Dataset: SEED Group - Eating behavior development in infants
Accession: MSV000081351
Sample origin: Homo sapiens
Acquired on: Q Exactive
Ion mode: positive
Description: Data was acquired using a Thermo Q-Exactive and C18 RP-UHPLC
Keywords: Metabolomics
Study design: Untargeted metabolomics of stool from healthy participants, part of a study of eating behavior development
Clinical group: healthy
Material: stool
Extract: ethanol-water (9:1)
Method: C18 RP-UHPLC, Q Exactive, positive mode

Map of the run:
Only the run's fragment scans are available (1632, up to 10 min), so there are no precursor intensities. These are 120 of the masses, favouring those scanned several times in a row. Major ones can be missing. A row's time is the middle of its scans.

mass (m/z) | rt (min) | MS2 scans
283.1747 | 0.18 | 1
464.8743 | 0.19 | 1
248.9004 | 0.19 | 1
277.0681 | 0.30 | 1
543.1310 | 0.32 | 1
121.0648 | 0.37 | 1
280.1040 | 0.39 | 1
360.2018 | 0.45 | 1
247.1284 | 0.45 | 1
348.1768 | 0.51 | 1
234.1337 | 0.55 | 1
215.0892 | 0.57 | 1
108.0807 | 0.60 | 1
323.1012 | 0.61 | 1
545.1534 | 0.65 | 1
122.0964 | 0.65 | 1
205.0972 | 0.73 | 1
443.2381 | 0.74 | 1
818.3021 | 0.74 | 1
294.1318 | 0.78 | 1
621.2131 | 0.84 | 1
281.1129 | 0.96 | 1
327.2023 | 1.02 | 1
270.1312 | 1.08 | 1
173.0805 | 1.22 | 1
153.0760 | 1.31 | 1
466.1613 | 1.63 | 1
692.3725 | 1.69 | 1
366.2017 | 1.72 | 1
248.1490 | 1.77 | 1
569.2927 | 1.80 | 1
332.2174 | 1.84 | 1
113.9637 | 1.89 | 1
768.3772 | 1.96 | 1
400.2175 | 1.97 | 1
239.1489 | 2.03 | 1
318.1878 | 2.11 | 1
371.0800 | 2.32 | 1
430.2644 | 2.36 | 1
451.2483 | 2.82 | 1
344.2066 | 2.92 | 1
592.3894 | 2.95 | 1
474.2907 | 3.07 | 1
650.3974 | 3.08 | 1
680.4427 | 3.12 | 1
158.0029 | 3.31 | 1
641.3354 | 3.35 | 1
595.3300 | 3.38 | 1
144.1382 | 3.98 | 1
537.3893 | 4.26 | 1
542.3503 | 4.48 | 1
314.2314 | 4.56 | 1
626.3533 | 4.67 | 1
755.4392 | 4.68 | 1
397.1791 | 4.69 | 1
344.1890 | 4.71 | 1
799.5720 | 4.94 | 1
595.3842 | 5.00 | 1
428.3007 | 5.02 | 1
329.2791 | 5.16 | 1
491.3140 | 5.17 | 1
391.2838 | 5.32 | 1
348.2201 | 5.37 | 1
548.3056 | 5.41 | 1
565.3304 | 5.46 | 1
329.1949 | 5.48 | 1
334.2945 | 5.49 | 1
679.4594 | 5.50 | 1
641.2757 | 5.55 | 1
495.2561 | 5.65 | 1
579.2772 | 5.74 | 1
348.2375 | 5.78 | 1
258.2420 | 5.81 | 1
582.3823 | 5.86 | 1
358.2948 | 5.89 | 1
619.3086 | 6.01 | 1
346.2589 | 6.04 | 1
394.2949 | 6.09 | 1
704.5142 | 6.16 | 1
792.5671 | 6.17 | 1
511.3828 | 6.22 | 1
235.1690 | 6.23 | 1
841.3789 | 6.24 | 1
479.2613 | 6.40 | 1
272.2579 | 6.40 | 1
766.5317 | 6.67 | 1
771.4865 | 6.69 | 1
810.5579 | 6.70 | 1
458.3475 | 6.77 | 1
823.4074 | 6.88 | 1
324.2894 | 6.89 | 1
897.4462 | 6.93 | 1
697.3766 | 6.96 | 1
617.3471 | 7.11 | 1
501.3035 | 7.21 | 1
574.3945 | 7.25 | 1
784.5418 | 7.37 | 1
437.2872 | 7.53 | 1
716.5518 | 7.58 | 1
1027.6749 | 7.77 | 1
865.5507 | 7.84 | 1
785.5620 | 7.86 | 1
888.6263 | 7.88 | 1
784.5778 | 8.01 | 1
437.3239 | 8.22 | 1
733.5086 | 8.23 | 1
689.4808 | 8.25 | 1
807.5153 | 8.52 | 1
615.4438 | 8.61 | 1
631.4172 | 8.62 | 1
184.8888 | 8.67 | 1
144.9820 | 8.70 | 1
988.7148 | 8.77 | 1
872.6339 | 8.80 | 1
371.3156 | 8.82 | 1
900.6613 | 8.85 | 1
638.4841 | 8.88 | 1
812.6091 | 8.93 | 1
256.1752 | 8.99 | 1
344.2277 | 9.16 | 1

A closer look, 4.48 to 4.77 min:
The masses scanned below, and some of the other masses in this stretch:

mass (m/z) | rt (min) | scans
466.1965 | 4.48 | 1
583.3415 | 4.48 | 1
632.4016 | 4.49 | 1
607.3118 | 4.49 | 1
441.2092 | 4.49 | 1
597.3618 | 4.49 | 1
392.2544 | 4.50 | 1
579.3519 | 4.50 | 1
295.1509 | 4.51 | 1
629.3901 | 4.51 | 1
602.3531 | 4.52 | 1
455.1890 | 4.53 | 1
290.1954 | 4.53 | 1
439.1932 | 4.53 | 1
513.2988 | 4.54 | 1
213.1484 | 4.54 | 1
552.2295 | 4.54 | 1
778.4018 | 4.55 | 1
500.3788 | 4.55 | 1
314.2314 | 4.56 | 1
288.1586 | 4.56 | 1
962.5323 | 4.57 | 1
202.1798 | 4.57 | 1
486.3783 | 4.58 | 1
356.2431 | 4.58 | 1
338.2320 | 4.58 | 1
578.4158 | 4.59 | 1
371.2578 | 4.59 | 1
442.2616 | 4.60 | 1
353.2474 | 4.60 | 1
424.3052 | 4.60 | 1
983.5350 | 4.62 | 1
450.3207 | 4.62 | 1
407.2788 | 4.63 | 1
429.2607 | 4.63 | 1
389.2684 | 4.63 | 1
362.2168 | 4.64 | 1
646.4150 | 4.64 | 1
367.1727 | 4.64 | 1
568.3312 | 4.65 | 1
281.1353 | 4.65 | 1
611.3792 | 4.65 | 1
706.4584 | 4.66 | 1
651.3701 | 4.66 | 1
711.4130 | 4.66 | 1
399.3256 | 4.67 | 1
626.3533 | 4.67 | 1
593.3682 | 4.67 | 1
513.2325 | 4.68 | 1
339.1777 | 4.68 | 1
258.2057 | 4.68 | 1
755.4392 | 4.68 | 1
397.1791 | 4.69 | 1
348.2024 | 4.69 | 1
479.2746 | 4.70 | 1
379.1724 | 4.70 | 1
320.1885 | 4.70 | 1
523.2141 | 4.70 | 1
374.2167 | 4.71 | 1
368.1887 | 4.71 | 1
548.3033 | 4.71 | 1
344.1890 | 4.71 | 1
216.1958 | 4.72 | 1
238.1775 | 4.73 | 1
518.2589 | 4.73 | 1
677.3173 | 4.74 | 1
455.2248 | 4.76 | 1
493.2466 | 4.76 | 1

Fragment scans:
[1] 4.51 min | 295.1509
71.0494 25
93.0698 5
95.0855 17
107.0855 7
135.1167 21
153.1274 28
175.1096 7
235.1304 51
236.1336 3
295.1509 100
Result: C14H24NaO5+; most likely C14H24O5 as [M+Na]+. No structure assigned. A better scan would help confirm this.
Fragment ions:
71.0494 = C4H7O+
93.0698 = C7H9+
95.0855 = C7H11+
107.0855 = C8H11+
135.1167 = C10H15+
153.1274 = C10H17O+
175.1096 = C10H16NaO+
235.1304 = C12H20NaO3+ (C2H4O2 lost)
295.1509 = precursor

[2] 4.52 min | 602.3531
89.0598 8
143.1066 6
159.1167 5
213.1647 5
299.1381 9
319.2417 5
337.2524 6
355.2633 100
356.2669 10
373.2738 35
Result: Ion formula C30H52NO11+; adduct and structure open. Much of the strong signal is not assigned to this ion.

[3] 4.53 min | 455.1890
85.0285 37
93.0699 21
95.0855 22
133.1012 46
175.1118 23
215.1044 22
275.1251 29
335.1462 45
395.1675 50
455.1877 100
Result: C20H32NaO10+; most likely C20H32O10 as [M+Na]+. No structure assigned.
Chance of each structure for C20H32O10 [M+Na]+:
5,6,7,8-tetraacetyloxydodecanoic acid, CCCCC(OC(C)=O)C(OC(C)=O)C(OC(C)=O)C(CCCC(=O)O)OC(C)=O (20%)
none of these (80%)
Fragment ions:
85.0285 = C4H5O2+
93.0699 = C7H9+
95.0855 = C7H11+
175.1118 = C12H15O+
215.1044 = C12H16NaO2+
275.1251 = C14H20NaO4+
335.1462 = C16H24NaO6+
395.1675 = C18H28NaO8+ (C2H4O2 lost)
455.1877 = precursor

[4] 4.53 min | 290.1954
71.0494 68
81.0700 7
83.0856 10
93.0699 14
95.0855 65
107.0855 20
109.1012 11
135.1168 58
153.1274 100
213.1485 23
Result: Appears at about the same time as scan 1, and together they fit one molecule, C14H24O5, as [M+Na]+ there and [M+NH4]+ here. So this ion is probably C14H28NO5+.
Fragment ions:
71.0494 = C4H7O+
81.0700 = C6H9+
83.0856 = C6H11+
93.0699 = C7H9+
95.0855 = C7H11+
107.0855 = C8H11+
109.1012 = C8H13+
135.1168 = C10H15+
153.1274 = C10H17O+
213.1485 = C12H21O3+ (C2H7NO2 lost)

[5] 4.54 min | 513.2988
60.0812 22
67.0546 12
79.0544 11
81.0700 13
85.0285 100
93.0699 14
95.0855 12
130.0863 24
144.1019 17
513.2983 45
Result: Tentative formulas, best first: C26H45N2O6S+ 0.51. Assuming C26H45N2O6S+: fragments: 144.1019 C7H14NO2+, 130.0863 C6H12NO2+, 95.0855 C7H11+, 93.0699 C7H9+, 85.0285 C4H5O2+, 81.0700 C6H9+, 79.0544 C6H7+, 67.0546 C5H7+, 60.0812 C3H10N+.

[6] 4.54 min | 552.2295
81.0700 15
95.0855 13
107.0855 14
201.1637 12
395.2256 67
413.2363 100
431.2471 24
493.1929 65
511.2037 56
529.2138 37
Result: Fragments with one fitting formula: 107.0855 C8H11+, 95.0855 C7H11+, 81.0700 C6H9+. Tentative formulas, best first: C23H38NO14+ 0.49.

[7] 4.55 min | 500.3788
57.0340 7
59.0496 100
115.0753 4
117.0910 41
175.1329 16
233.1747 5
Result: Likely PPG (8), CC(O)COC(C)COC(C)COC(C)COC(C)COC(C)COC(C)COC(C)CO (C24H50O9, [M+NH4]+). Class: Organooxygen compounds.
Chance of each structure for C24H50O9 [M+NH4]+:
PPG (8), CC(O)COC(C)COC(C)COC(C)COC(C)COC(C)COC(C)COC(C)CO (72%)
CC(O)COC(C)COC(C)COC(C)COCC(C)OCC(C)OCC(C)OCC(C)O (6%)
none of these (22%)
Fragment ions:
57.0340 = C3H5O+
59.0496 = C3H7O+
115.0753 = C6H11O2+
117.0910 = C6H13O2+
175.1329 = C9H19O3+
233.1747 = C12H25O4+

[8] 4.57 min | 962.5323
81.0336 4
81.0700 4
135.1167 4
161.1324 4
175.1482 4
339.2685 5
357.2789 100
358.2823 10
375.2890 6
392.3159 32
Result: [2M+NH4]+ of C24H40O7S; a weak lead is CC(CCC(=O)O)C1CCC2C3CCC4CC(OS(=O)(=O)O)CCC4(C)C3CC(O)C12C or something close to it. This ion alone may not settle the call.
Fragment ions:
339.2685 = C24H35O+
357.2789 = C24H37O2+
375.2890 = C24H39O3+
392.3159 = C24H42NO3+

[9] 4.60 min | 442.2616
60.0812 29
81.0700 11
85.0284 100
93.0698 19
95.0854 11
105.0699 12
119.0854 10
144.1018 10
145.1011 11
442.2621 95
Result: Tentative formulas, best first: C23H40NO5S+ 0.87. The first would be C23H39NO5S as [M+H]+. Assuming C23H40NO5S+: assigned ions: 145.1011 C11H13+, 144.1018 C7H14NO2+, 119.0854 C9H11+, 105.0699 C8H9+, 95.0854 C7H11+, 93.0698 C7H9+, 85.0284 C4H5O2+, 81.0700 C6H9+, 60.0812 C3H10N+.

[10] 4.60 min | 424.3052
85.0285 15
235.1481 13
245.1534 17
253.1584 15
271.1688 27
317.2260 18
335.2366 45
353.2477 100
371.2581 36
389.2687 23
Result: [M+NH4]+ of C24H38O5; best candidate, uncertain: 7-Ketodeoxycholic acid, CC(CCC(=O)O)C1CCC2C3C(=O)CC4CC(O)CCC4(C)C3CC(O)C12C. Class: Steroids and steroid derivatives.
Chance of each structure for C24H38O5 [M+NH4]+:
7-Ketodeoxycholic acid, CC(CCC(=O)O)C1CCC2C3C(=O)CC4CC(O)CCC4(C)C3CC(O)C12C (66%)
none of these (34%)
Fragment ions:
85.0285 = C4H5O2+
335.2366 = C24H31O+
353.2477 = C24H33O2+
371.2581 = C24H35O3+ (2 H2O + NH3 lost)
389.2687 = C24H37O4+ (H2O + NH3 lost)

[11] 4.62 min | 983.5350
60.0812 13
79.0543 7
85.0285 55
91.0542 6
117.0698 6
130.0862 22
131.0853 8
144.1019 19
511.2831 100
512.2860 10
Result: Fragments with one fitting formula: 144.1019 C7H14NO2+, 131.0853 C10H11+, 130.0862 C6H12NO2+, 117.0698 C9H9+, 91.0542 C7H7+, 85.0285 C4H5O2+, 79.0543 C6H7+, 60.0812 C3H10N+. Often a marker: 85.0285 (the acylcarnitine marker); isomers are possible.

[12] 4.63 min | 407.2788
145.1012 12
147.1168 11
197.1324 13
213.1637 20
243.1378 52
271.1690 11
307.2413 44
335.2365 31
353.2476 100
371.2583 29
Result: Appears at about the same time as scan 10, and together they fit one molecule, C24H38O5, as [M+NH4]+ there and [M+H]+ here. Going by this scan only: 3-alpha-7-beta-12-keto, C24H38O5, [M+H]+, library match (level 2). SMILES CC(CCC(=O)O)C1CCC2C3C(O)CC4CC(O)CCC4(C)C3CC(=O)C12C A positional isomer or stereoisomer could give the same spectrum. Class: Lipids and lipid-like molecules / Steroids and steroid derivatives.
Fragment ions:
145.1012 = C11H13+
147.1168 = C11H15+
197.1324 = C15H17+
213.1637 = C16H21+
307.2413 = C23H31+
335.2365 = C24H31O+
353.2476 = C24H33O2+ (3 H2O lost)
371.2583 = C24H35O3+ (2 H2O lost)

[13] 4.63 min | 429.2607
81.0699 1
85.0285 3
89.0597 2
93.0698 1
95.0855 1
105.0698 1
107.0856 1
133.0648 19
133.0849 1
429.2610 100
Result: Comes out with scan 12, and the two masses fit one molecule, C24H38O5, as [M+H]+ there and [M+Na]+ here. The ion is then C24H38NaO5+.
Fragment ions:
81.0699 = C6H9+
85.0285 = C4H5O2+
93.0698 = C7H9+
95.0855 = C7H11+
105.0698 = C8H9+
107.0856 = C8H11+
133.0648 = C9H9O+
429.2610 = precursor

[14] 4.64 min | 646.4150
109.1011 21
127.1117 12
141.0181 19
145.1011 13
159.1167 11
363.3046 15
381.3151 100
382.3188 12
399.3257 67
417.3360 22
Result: C33H60NO11+; most likely C33H56O11 as [M+NH4]+. No structure assigned.

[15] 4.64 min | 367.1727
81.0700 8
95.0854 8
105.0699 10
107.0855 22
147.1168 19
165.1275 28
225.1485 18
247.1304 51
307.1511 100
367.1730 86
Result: C17H28NaO7+; most likely C17H28O7 as [M+Na]+. No structure assigned. Class: Carboxylic acids and derivatives.
Fragment ions:
81.0700 = C6H9+
95.0854 = C7H11+
105.0699 = C8H9+
107.0855 = C8H11+
147.1168 = C11H15+
165.1275 = C11H17O+
225.1485 = C13H21O3+
247.1304 = C13H20NaO3+
307.1511 = C15H24NaO5+ (C2H4O2 lost)
367.1730 = precursor

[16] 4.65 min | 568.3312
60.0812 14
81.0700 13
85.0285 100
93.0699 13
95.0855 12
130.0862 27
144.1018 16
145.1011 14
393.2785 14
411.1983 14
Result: Ion formula probably C30H50NO7S+. A better scan would help confirm this.
Fragment ions:
60.0812 = C3H10N+
81.0700 = C6H9+
85.0285 = C4H5O2+
93.0699 = C7H9+
95.0855 = C7H11+
130.0862 = C6H12NO2+
144.1018 = C7H14NO2+
145.1011 = C11H13+
393.2785 = C27H37O2+

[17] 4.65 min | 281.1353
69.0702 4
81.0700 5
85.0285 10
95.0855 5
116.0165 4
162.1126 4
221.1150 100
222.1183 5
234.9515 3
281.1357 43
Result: Ion formula probably C13H22NaO5+.
Fragment ions:
81.0700 = C6H9+
85.0285 = C4H5O2+
95.0855 = C7H11+
221.1150 = C11H18NaO3+ (C2H4O2 lost)
281.1357 = precursor

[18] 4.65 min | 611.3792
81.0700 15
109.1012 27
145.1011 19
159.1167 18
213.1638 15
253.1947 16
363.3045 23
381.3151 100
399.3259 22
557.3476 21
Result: Appears at about the same time as scan 14, and together they fit one molecule, C33H56O11, as [M+NH4]+ there and [M+H-H2O]+ here. So this ion is probably C33H55O10+.
Fragment ions:
81.0700 = C6H9+
109.1012 = C8H13+
145.1011 = C11H13+
159.1167 = C12H15+
213.1638 = C16H21+
253.1947 = C19H25+
381.3151 = C27H41O+
399.3259 = C27H43O2+
557.3476 = C33H49O7+ (3 H2O lost)

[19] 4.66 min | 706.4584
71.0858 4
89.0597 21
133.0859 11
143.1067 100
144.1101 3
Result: C32H68NO15+; most likely C32H64O15 as [M+NH4]+. No structure assigned.
Chance of each structure for C32H64O15 [M+NH4]+:
CCCCCC(=O)OCCOCCOCCOCCOCCOCCOCCOCCOCCOCCOCCOCCOCCO (in silico) (18%)
none of these (82%)
Fragment ions:
89.0597 = C4H9O2+
143.1067 = C8H15O2+

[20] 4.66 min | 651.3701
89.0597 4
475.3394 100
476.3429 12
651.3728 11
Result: Appears at about the same time as scan 14, and together they fit one molecule, C33H56O11, as [M+NH4]+ there and [M+Na]+ here. The ion is then C33H56NaO11+.
Fragment ions:
89.0597 = C4H9O2+
475.3394 = C27H48NaO5+
651.3728 = precursor

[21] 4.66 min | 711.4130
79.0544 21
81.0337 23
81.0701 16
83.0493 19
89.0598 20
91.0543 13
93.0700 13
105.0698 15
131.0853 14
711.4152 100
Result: Comes out with scan 19, and the two masses fit one molecule, C32H64O15, as [M+NH4]+ there and [M+Na]+ here. The ion is then C32H64NaO15+.
Fragment ions:
79.0544 = C6H7+
81.0337 = C5H5O+
81.0701 = C6H9+
83.0493 = C5H7O+
89.0598 = C4H9O2+
91.0543 = C7H7+
93.0700 = C7H9+
105.0698 = C8H9+
131.0853 = C10H11+
711.4152 = precursor

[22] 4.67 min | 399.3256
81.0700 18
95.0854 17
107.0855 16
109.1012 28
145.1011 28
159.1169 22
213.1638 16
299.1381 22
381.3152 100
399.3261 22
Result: Ion formula C27H43O2+; adduct and structure open. Class: Steroids and steroid derivatives.
Fragment ions:
81.0700 = C6H9+
95.0854 = C7H11+
107.0855 = C8H11+
109.1012 = C8H13+
145.1011 = C11H13+
159.1169 = C12H15+
213.1638 = C16H21+
381.3152 = C27H41O+ (H2O lost)
399.3261 = precursor

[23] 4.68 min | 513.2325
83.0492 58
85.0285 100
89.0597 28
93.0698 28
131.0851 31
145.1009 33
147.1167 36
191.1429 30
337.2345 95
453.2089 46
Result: Fragments with one fitting formula: 147.1167 C11H15+, 145.1009 C11H13+, 131.0851 C10H11+, 93.0698 C7H9+, 89.0597 C4H9O2+, 85.0285 C4H5O2+, 83.0492 C5H7O+. Often a marker: 89.0597 (polyethylene glycol unit); isomers are possible.

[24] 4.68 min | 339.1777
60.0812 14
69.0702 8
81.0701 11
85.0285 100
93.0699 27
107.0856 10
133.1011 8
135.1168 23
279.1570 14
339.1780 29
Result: Ion formula probably C16H28NaO6+.
Fragment ions:
69.0702 = C5H9+
81.0701 = C6H9+
85.0285 = C4H5O2+
93.0699 = C7H9+
107.0856 = C8H11+
135.1168 = C10H15+
279.1570 = C14H24NaO4+ (C2H4O2 lost)
339.1780 = precursor

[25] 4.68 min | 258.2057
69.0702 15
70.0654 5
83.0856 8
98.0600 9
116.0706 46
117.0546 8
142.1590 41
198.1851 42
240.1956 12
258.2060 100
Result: Ion formula C14H28NO3+; adduct and structure open.
Fragment ions:
69.0702 = C5H9+
70.0654 = C4H8N+
83.0856 = C6H11+
98.0600 = C5H8NO+
116.0706 = C5H10NO2+
117.0546 = C5H9O3+
142.1590 = C9H20N+
198.1851 = C12H24NO+ (C2H4O2 lost)
240.1956 = C14H26NO2+ (H2O lost)
258.2060 = precursor

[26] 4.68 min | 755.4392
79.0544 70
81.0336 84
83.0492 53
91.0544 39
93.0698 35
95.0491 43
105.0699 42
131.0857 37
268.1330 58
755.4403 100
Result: C34H68NaO16+; most likely C34H68O16 as [M+Na]+. No structure assigned. This ion alone may not settle the call.
Fragment ions:
79.0544 = C6H7+
81.0336 = C5H5O+
83.0492 = C5H7O+
91.0544 = C7H7+
93.0698 = C7H9+
95.0491 = C6H7O+
105.0699 = C8H9+
131.0857 = C10H11+
755.4403 = precursor

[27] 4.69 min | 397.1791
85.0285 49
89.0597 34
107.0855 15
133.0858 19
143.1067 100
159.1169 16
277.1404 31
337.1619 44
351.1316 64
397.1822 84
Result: Fragments with one fitting formula: 159.1169 C12H15+, 143.1067 C8H15O2+, 107.0855 C8H11+, 89.0597 C4H9O2+, 85.0285 C4H5O2+. Often a marker: 89.0597 (polyethylene glycol unit); isomers are possible.

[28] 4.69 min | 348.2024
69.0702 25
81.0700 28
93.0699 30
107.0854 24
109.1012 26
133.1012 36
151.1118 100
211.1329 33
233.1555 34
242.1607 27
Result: C16H30NO7+; most likely C16H26O7 as [M+NH4]+. No structure assigned.
Fragment ions:
69.0702 = C5H9+
81.0700 = C6H9+
93.0699 = C7H9+
107.0854 = C8H11+
109.1012 = C8H13+
151.1118 = C10H15O+
211.1329 = C12H19O3+

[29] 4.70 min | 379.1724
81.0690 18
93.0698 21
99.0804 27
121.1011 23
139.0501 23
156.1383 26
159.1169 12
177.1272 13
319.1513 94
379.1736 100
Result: C18H28NaO7+; most likely C18H28O7 as [M+Na]+. No structure assigned.
Fragment ions:
81.0690 = C6H9+
93.0698 = C7H9+
99.0804 = C6H11O+
121.1011 = C9H13+
159.1169 = C12H15+
177.1272 = C12H17O+
319.1513 = C16H24NaO5+ (C2H4O2 lost)
379.1736 = precursor

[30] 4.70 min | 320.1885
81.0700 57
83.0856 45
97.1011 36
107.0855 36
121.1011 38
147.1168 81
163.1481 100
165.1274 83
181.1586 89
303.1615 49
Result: Ion formula C15H30NO4S+; adduct and structure open. Class: Carboxylic acids and derivatives.
Fragment ions:
81.0700 = C6H9+
83.0856 = C6H11+
97.1011 = C7H13+
107.0855 = C8H11+
121.1011 = C9H13+
147.1168 = C11H15+
163.1481 = C12H19+
165.1274 = C11H17O+
181.1586 = C12H21O+
303.1615 = C15H27O4S+ (NH3 lost)

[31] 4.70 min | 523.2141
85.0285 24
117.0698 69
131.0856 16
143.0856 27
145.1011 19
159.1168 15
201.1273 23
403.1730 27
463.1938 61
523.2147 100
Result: C24H36NaO11+; most likely C24H36O11 as [M+Na]+. No structure assigned.
Fragment ions:
85.0285 = C4H5O2+
117.0698 = C9H9+
131.0856 = C10H11+
143.0856 = C11H11+
145.1011 = C11H13+
159.1168 = C12H15+
201.1273 = C14H17O+
403.1730 = C20H28NaO7+
463.1938 = C22H32NaO9+ (C2H4O2 lost)
523.2147 = precursor

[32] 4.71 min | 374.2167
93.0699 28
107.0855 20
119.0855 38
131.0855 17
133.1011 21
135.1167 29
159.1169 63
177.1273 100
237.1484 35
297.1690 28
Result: Comes out with scan 29, and the two masses fit one molecule, C18H28O7, as [M+Na]+ there and [M+NH4]+ here. So this ion is probably C18H32NO7+.
Fragment ions:
93.0699 = C7H9+
107.0855 = C8H11+
119.0855 = C9H11+
131.0855 = C10H11+
135.1167 = C10H15+
159.1169 = C12H15+
177.1273 = C12H17O+
237.1484 = C14H21O3+
297.1690 = C16H25O5+ (C2H7NO2 lost)

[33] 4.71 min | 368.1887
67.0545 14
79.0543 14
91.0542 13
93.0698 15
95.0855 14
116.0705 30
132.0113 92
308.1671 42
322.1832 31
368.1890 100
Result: C19H30NO4S+; most likely C19H29NO4S as [M+H]+. No structure assigned.
Fragment ions:
67.0545 = C5H7+
79.0543 = C6H7+
91.0542 = C7H7+
93.0698 = C7H9+
95.0855 = C7H11+
116.0705 = C5H10NO2+
132.0113 = C4H6NO2S+
308.1671 = C17H26NO2S+ (C2H4O2 lost)
322.1832 = C18H28NO2S+ (CH2O2 lost)
368.1890 = precursor

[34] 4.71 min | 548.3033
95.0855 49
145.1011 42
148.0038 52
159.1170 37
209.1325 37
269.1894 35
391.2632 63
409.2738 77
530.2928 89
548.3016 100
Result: Ion formula probably C30H46NO6S+.
Fragment ions:
95.0855 = C7H11+
145.1011 = C11H13+
159.1170 = C12H15+
209.1325 = C16H17+
269.1894 = C19H25O+
391.2632 = C27H35O2+
409.2738 = C27H37O3+
530.2928 = C30H44NO5S+ (H2O lost)
548.3016 = precursor

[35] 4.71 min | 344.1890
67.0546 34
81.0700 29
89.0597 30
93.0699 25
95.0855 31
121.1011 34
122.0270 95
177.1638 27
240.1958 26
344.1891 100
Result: Ion formula C17H30NO4S+; adduct and structure open. Class: Carboxylic acids and derivatives.
Fragment ions:
67.0546 = C5H7+
81.0700 = C6H9+
93.0699 = C7H9+
95.0855 = C7H11+
121.1011 = C9H13+
122.0270 = C3H8NO2S+
177.1638 = C13H21+
240.1958 = C14H26NO2+
344.1891 = precursor

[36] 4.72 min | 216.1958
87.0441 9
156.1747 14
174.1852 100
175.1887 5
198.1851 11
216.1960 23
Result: Ion formula C12H26NO2+; adduct and structure open. Class: Carboxylic acids and derivatives.
Fragment ions:
87.0441 = C4H7O2+
156.1747 = C10H22N+ (C2H4O2 lost)
174.1852 = C10H24NO+ (C2H2O lost)
198.1851 = C12H24NO+ (H2O lost)
216.1960 = precursor

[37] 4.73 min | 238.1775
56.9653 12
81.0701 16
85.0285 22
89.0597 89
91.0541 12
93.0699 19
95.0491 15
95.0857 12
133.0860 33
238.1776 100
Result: C12H25NNaO2+; most likely C12H25NO2 as [M+Na]+. No structure assigned. This ion alone may not settle the call.
Fragment ions:
81.0701 = C6H9+
85.0285 = C4H5O2+
91.0541 = C7H7+
93.0699 = C7H9+
95.0491 = C6H7O+
95.0857 = C7H11+
238.1776 = precursor

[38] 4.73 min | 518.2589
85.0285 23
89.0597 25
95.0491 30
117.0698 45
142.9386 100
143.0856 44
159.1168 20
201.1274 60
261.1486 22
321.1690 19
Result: Elutes with scan 31, and the two masses fit one molecule, C24H36O11, as [M+Na]+ there and [M+NH4]+ here. So this ion is probably C24H40NO11+.
Fragment ions:
85.0285 = C4H5O2+
89.0597 = C4H9O2+
95.0491 = C6H7O+
117.0698 = C9H9+
143.0856 = C11H11+
159.1168 = C12H15+
201.1274 = C14H17O+
261.1486 = C16H21O3+
321.1690 = C18H25O5+

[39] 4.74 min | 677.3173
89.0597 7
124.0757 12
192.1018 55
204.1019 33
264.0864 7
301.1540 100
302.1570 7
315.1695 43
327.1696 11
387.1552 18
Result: Fragments with one fitting formula: 124.0757 C7H10NO+, 89.0597 C4H9O2+.

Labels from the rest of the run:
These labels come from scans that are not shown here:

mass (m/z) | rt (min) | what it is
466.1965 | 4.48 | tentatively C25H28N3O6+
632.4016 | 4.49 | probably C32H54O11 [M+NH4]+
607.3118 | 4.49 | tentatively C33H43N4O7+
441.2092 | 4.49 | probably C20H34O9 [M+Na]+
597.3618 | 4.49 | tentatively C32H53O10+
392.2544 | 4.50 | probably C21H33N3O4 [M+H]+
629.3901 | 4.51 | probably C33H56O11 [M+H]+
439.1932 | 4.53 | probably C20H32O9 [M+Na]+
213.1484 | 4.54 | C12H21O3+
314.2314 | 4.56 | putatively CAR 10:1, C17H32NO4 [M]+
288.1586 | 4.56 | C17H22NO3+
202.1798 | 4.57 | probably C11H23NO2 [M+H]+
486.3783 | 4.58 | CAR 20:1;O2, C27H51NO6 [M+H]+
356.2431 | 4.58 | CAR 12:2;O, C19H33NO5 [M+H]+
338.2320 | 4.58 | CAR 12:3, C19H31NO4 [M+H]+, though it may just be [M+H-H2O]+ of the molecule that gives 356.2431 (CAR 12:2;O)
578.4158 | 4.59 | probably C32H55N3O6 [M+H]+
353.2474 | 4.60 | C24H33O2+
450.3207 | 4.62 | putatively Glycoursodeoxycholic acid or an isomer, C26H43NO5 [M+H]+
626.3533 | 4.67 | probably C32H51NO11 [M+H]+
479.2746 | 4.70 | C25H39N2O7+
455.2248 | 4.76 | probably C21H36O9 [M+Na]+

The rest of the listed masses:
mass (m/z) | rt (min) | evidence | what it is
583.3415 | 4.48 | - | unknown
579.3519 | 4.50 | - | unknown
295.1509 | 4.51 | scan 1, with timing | probably [M+Na]+ of the molecule that gives 290.1954 (C14H24O5)
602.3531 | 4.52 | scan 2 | probably C30H52NO11+ (the spectrum may be mixed)
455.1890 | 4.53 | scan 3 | probably C20H32O10 [M+Na]+
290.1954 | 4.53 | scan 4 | probably C14H24O5 [M+NH4]+
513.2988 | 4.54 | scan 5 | unknown
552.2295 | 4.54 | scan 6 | unknown
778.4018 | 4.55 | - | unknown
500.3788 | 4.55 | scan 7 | likely PPG (8), C24H50O9 [M+NH4]+, usually a lab contaminant
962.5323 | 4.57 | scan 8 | tentatively CC(CCC(=O)O)C1CCC2C3CCC4CC(OS(=O)(=O)O)CCC4(C)C3CC(O)C12C or an isomer, C24H40O7S [2M+NH4]+
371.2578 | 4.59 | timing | probably [M+H-2H2O]+ of the molecule that gives 407.2788 (putatively 3-alpha-7-beta-12-keto)
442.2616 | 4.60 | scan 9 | unknown
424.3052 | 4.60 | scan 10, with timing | tentatively 7-Ketodeoxycholic acid, C24H38O5 [M+NH4]+, though it may just be [M+NH4]+ of the molecule that gives 407.2788 (putatively 3-alpha-7-beta-12-keto)
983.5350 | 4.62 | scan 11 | unknown
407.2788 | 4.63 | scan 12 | putatively 3-alpha-7-beta-12-keto, C24H38O5 [M+H]+
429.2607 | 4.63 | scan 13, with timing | probably [M+Na]+ of the molecule that gives 407.2788 (putatively 3-alpha-7-beta-12-keto)
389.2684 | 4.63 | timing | probably [M+H-H2O]+ of the molecule that gives 407.2788 (putatively 3-alpha-7-beta-12-keto)
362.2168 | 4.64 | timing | probably [M+NH4]+ of the molecule that gives 367.1727 (C17H28O7)
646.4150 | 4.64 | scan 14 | probably C33H56O11 [M+NH4]+
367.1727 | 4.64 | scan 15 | probably C17H28O7 [M+Na]+
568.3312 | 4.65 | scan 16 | tentatively C30H50NO7S+
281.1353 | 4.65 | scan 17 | tentatively C13H22NaO5+
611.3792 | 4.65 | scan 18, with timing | probably [M+H-H2O]+ of the molecule that gives 646.4150 (C33H56O11)
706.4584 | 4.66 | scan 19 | probably C32H64O15 [M+NH4]+
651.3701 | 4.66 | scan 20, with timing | probably [M+Na]+ of the molecule that gives 646.4150 (C33H56O11)
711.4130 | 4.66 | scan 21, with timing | probably [M+Na]+ of the molecule that gives 706.4584 (C32H64O15)
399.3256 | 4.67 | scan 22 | C27H43O2+
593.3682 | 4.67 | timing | probably [M+H-2H2O]+ of the molecule that gives 646.4150 (C33H56O11)
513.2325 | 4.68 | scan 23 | unknown
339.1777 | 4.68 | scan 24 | tentatively C16H28NaO6+
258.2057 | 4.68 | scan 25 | C14H28NO3+
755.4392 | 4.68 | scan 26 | probably C34H68O16 [M+Na]+
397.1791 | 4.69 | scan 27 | unknown
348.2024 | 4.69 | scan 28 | probably C16H26O7 [M+NH4]+
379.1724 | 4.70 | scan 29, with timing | probably [M+Na]+ of the molecule that gives 374.2167 (C18H28O7)
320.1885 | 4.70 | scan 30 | C15H30NO4S+
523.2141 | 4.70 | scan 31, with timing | probably [M+Na]+ of the molecule that gives 518.2589 (C24H36O11)
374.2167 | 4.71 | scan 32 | probably C18H28O7 [M+NH4]+
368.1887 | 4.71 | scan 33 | probably C19H29NO4S [M+H]+
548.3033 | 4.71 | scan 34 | tentatively C30H46NO6S+
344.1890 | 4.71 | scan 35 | C17H30NO4S+
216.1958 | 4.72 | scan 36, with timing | probably [M+H]+ of the molecule that gives 238.1775 (C12H25NO2)
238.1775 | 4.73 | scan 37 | probably C12H25NO2 [M+Na]+
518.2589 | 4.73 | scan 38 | probably C24H36O11 [M+NH4]+
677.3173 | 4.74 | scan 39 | unknown
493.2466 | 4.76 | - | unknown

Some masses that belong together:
- At 4.53 min, 2 masses probably come from one molecule, C14H24O5: 290.1954 [M+NH4]+ and 295.1509 [M+Na]+.
- At 4.63 min, 4 masses probably come from one molecule, putatively 3-alpha-7-beta-12-keto (C24H38O5): 407.2788 [M+H]+, 429.2607 [M+Na]+, 389.2684 [M+H-H2O]+ and 371.2578 [M+H-2H2O]+.
- At 4.64 min, 4 masses probably come from one molecule, C33H56O11: 646.4150 [M+NH4]+, 651.3701 [M+Na]+, 611.3792 [M+H-H2O]+ and 593.3682 [M+H-2H2O]+.
- At 4.64 min, 2 masses probably come from one molecule, C17H28O7: 367.1727 [M+Na]+ and 362.2168 [M+NH4]+.
- At 4.66 min, 2 masses probably come from one molecule, C32H64O15: 706.4584 [M+NH4]+ and 711.4130 [M+Na]+.
- At 4.71 min, 2 masses probably come from one molecule, C18H28O7: 374.2167 [M+NH4]+ and 379.1724 [M+Na]+.
- At 4.73 min, 2 masses probably come from one molecule, C12H25NO2: 238.1775 [M+Na]+ and 216.1958 [M+H]+.
- At 4.73 min, 2 masses probably come from one molecule, C24H36O11: 518.2589 [M+NH4]+ and 523.2141 [M+Na]+.